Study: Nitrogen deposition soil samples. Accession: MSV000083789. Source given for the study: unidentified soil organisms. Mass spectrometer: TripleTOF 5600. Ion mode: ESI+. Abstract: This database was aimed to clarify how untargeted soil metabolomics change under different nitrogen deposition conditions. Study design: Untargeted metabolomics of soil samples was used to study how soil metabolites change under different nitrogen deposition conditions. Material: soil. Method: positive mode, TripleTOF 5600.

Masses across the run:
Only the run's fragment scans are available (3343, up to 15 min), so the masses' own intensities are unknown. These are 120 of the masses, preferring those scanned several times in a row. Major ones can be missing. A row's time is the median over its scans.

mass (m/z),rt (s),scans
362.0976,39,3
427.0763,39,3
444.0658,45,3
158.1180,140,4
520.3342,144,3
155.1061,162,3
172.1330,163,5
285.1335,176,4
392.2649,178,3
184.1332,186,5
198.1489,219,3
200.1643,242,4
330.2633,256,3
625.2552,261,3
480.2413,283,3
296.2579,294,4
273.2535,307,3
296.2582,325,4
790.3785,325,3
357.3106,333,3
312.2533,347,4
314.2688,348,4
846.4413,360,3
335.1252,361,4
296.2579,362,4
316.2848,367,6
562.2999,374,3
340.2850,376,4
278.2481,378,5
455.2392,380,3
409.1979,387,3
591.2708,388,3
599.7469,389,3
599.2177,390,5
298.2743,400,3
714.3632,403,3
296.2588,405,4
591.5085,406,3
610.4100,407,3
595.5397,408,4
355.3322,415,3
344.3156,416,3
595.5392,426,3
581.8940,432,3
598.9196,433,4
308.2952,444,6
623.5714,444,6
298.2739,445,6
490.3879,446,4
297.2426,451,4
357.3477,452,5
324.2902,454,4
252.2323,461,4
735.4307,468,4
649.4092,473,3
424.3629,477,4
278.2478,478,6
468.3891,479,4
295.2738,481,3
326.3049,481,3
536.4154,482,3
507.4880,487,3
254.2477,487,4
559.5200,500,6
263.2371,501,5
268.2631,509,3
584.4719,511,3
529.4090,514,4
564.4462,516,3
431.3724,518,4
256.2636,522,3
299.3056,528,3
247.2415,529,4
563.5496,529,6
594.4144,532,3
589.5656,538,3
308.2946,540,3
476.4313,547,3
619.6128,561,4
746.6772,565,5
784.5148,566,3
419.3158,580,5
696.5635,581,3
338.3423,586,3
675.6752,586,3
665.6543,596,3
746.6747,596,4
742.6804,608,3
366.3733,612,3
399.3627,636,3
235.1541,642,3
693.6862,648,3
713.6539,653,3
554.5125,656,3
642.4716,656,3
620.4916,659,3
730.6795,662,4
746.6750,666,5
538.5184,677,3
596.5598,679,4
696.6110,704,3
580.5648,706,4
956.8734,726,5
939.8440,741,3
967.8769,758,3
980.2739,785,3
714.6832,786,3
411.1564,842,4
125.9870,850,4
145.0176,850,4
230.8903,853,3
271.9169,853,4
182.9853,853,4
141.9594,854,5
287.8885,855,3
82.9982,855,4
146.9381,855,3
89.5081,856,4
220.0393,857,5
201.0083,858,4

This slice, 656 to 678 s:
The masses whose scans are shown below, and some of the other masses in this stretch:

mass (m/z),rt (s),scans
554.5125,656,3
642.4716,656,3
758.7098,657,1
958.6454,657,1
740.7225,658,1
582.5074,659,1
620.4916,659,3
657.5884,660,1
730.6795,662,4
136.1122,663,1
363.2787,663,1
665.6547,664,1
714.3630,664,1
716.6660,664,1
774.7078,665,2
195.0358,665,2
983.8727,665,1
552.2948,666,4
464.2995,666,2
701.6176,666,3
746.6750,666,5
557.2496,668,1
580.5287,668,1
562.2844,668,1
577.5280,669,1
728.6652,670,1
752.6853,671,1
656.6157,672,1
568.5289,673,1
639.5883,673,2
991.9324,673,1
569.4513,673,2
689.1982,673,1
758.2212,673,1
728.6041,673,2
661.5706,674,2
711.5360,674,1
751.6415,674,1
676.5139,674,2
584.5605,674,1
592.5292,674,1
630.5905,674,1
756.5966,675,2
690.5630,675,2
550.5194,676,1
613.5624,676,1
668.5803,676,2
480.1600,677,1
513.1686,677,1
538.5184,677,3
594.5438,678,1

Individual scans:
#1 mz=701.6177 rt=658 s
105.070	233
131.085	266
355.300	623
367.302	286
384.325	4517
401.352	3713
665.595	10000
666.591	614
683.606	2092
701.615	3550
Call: [M+H]+ of C44H80N2O4; a weak lead is CCCCCCC(O)CCCCCCCCCCC(=O)NCc1cccc(CNC(=O)CCCCCCCCCCC(O)CCCCCC)c1 or something close to it. Class: Fatty Acyls.
Peak assignments:
  701.615 precursor
  683.606 C44H79N2O3+ loss of H2O
  665.595 C44H77N2O2+ loss of 2 H2O
  401.352 C26H45N2O+
  384.325 C26H42NO+
  355.300 C25H39O+

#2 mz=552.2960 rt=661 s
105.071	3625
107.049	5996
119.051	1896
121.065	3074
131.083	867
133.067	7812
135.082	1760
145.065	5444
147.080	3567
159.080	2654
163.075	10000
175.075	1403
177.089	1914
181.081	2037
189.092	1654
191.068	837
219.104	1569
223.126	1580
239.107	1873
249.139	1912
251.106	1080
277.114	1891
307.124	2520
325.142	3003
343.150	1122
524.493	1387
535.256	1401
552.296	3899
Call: Best ion formula, uncertain: C32H42NO7+. This scan alone may not settle the call.
Peak assignments:
  552.296 precursor
  325.142 C20H21O4+
  251.106 C17H15O2+
  239.107 C16H15O2+
  219.104 C16H13N+•
  189.092 C12H13O2+
  175.075 C11H11O2+
  163.075 C10H11O2+
  159.080 C11H11O+
  147.080 C10H11O+
  145.065 C10H9O+
  121.065 C8H9O+
  107.049 C7H7O+

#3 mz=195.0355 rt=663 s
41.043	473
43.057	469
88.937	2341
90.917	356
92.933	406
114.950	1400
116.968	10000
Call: Reads as inorganic or metal-containing ion.

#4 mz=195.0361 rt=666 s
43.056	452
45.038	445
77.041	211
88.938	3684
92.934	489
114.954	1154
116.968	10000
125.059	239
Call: Reads as inorganic or metal-containing ion.

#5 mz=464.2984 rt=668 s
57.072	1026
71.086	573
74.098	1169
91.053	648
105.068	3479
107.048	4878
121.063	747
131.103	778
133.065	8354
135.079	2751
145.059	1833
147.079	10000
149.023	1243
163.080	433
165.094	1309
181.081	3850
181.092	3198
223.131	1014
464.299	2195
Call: Best ion formula, uncertain: C26H42NO6+. This scan alone may not settle the call.

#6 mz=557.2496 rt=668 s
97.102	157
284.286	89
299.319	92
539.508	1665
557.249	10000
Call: Best ion formula, uncertain: C32H38NaO7+. Another ion of the same compound would help confirm this.

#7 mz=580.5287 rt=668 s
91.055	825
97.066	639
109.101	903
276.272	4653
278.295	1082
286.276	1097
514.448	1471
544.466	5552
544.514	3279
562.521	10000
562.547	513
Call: Tentatively the lipid Cer 36:2;O3 (C36H69NO4, [M+H]+).

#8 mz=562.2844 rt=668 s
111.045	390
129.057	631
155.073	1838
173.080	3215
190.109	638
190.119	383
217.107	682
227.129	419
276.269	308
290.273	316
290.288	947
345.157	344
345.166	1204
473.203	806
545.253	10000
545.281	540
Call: Best ion formula, uncertain: C26H44NO12+.

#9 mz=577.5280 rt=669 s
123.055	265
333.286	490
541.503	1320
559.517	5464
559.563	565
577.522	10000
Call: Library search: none. Ranked ion formulas (unconfirmed): C36H69N2O3+, score 0.83. If right, neutral C36H68N2O3, [M+H]+. If C36H69N2O3+: peaks explained: 559.517 C36H67N2O2+, 123.055 C6H7N2O+. Losses from the precursor: H2O to 559.517.

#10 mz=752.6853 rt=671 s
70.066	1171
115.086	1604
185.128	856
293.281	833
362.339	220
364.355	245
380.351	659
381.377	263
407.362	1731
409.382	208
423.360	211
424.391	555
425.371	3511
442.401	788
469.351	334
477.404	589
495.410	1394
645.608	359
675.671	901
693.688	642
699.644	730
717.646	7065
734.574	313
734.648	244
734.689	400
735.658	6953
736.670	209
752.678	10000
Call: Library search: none. No confident formula. Losses from the precursor: NH3 to 735.658, H2O + NH3 to 717.646. Fragments with one fitting formula: 115.086 C5H11N2O+.

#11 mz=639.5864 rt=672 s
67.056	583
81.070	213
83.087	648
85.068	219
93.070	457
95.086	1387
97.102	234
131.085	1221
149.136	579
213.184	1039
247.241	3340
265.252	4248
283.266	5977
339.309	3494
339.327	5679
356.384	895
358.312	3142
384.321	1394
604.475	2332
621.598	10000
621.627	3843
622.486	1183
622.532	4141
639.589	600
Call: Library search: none. No confident formula. Fragments with one fitting formula: 131.085 C10H11+, 95.086 C7H11+, 83.087 C6H11+.

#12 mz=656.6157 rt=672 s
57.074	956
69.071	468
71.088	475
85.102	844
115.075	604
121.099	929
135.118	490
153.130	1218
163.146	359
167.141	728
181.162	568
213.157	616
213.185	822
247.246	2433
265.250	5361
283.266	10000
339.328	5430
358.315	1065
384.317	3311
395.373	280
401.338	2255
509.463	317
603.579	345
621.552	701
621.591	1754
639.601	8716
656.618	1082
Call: Best ion formula, uncertain: C40H82NO5+. Another ion of the same compound would help confirm this. Much of the strong signal is not assigned to this ion.

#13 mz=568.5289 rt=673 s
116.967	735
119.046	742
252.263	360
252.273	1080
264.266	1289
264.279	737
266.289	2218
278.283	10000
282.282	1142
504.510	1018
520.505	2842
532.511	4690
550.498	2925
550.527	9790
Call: Best ion formula, uncertain: C35H70NO4+. Another ion of the same compound would help confirm this.

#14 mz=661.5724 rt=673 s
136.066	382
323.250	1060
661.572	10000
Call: The ion is C40H78NaO5+. Another ion of the same compound would help confirm this.

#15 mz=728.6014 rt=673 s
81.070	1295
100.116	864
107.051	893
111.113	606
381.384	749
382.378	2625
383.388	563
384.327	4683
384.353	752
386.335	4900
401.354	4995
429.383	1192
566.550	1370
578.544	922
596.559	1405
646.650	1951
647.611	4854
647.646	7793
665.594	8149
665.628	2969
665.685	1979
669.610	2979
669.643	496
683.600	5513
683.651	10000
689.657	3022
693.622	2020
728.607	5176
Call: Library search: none. No confident formula. Losses from the precursor: C5H8O4 to 596.559, C6H10O5 to 566.550. Fragments with one fitting formula: 81.070 C6H9+.

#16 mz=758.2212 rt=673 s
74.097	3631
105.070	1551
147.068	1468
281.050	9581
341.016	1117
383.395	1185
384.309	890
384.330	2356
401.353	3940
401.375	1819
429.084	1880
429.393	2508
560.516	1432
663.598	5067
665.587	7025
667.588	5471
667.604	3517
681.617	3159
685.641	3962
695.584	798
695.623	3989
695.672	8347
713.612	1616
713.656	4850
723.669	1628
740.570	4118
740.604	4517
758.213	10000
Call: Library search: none. No confident formula. Fragments with one fitting formula: 105.070 C8H9+, 74.097 C4H12N+.

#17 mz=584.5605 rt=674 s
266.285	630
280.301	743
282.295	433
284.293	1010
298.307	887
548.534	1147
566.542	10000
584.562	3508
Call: The ion is C36H74NO4+. Another ion of the same compound would help confirm this.

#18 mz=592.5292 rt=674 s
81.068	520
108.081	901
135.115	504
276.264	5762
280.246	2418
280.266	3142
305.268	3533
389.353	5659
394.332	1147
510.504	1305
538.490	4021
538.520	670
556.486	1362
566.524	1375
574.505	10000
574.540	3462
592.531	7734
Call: Best ion formula, uncertain: C37H70NO4+.

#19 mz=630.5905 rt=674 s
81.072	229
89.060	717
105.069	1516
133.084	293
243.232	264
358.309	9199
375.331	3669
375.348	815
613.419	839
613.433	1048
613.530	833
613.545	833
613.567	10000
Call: [M+NH4]+ of C40H72N2O2; a weak lead is CCCCCCCCCCCCCCCC(=O)NCc1cccc(CNC(=O)CCCCCCCCCCCCCCC)c1 or something close to it.
Peak assignments:
  613.567 C40H73N2O2+ loss of NH3
  358.309 C24H40NO+
  105.069 C8H9+

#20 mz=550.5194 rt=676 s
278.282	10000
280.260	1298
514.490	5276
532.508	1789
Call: Best ion formula, uncertain: C35H68NO3+. This scan alone may not settle the call.

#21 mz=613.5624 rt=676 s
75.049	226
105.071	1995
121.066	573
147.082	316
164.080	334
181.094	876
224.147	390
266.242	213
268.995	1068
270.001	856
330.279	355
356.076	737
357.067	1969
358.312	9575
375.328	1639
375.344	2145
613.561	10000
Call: Appears at about the same time as scan 19, and the two masses fit one molecule, C40H72N2O2, as [M+NH4]+ there and [M+H]+ here. Going by this scan only: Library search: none. No confident formula. Fragments with one fitting formula: 121.066 C8H9O+, 105.071 C8H9+.

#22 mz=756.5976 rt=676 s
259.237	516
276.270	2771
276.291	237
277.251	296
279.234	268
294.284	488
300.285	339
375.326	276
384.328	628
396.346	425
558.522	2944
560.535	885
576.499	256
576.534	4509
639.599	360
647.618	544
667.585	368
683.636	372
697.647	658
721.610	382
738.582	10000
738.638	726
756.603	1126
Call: The ion is C43H82NO9+. Class: Sphingolipids.
Peak assignments:
  756.603 precursor
  576.534 C37H70NO3+
  396.346 C24H46NO3+
  384.328 C26H42NO+
  276.270 C19H34N+

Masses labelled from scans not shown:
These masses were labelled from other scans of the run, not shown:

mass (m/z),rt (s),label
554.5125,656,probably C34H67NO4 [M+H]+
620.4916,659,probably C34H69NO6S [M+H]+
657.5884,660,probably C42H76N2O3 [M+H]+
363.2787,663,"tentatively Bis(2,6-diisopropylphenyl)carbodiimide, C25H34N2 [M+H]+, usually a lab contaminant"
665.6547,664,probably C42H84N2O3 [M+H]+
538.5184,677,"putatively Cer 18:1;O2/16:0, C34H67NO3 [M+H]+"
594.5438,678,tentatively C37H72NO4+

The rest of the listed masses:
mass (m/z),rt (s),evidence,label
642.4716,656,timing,probably [M+Na]+ of the molecule that gives 620.4916 (C34H69NO6S)
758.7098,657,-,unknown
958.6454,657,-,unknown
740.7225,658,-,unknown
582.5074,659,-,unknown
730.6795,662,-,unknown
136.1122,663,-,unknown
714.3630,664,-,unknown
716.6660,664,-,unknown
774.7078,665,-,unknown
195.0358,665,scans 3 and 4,probably an inorganic or metal-containing ion
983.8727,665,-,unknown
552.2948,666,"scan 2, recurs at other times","tentatively C32H42NO7+ (perhaps background, or a peak's tail)"
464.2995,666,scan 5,tentatively C26H42NO6+
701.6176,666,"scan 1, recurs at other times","tentatively CCCCCCC(O)CCCCCCCCCCC(=O)NCc1cccc(CNC(=O)CCCCCCCCCCC(O)CCCCCC)c1 or an isomer, C44H80N2O4 [M+H]+, usually a lab contaminant (perhaps background, or a peak's tail)"
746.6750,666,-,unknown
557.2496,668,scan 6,tentatively C32H38NaO7+
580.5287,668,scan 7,"tentatively Cer 36:2;O3, C36H69NO4 [M+H]+"
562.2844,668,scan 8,tentatively C26H44NO12+
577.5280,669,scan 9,unknown
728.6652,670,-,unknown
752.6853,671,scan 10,unknown
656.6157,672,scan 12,tentatively C40H82NO5+ (the spectrum may be mixed)
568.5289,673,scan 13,tentatively C35H70NO4+
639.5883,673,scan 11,unknown
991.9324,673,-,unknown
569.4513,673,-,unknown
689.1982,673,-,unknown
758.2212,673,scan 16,unknown
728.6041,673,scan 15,unknown
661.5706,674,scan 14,probably C40H78NaO5+
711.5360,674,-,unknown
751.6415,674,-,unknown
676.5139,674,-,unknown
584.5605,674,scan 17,probably C36H74NO4+
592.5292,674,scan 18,tentatively C37H70NO4+
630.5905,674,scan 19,"tentatively CCCCCCCCCCCCCCCC(=O)NCc1cccc(CNC(=O)CCCCCCCCCCCCCCC)c1 or an isomer, C40H72N2O2 [M+NH4]+"
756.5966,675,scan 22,C43H82NO9+
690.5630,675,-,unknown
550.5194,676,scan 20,tentatively C35H68NO3+
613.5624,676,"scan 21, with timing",probably [M+H]+ of the molecule that gives 630.5905 (C40H72N2O2)
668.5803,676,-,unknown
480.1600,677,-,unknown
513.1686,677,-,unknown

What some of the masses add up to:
- At 659 s, 2 masses probably come from one molecule, C34H69NO6S: 620.4916 [M+H]+ and 642.4716 [M+Na]+.
- At 674 s, 2 masses probably come from one molecule, tentatively CCCCCCCCCCCCCCCC(=O)NCc1cccc(CNC(=O)CCCCCCCCCCCCCCC)c1 or an isomer (C40H72N2O2): 630.5905 [M+NH4]+ and 613.5624 [M+H]+.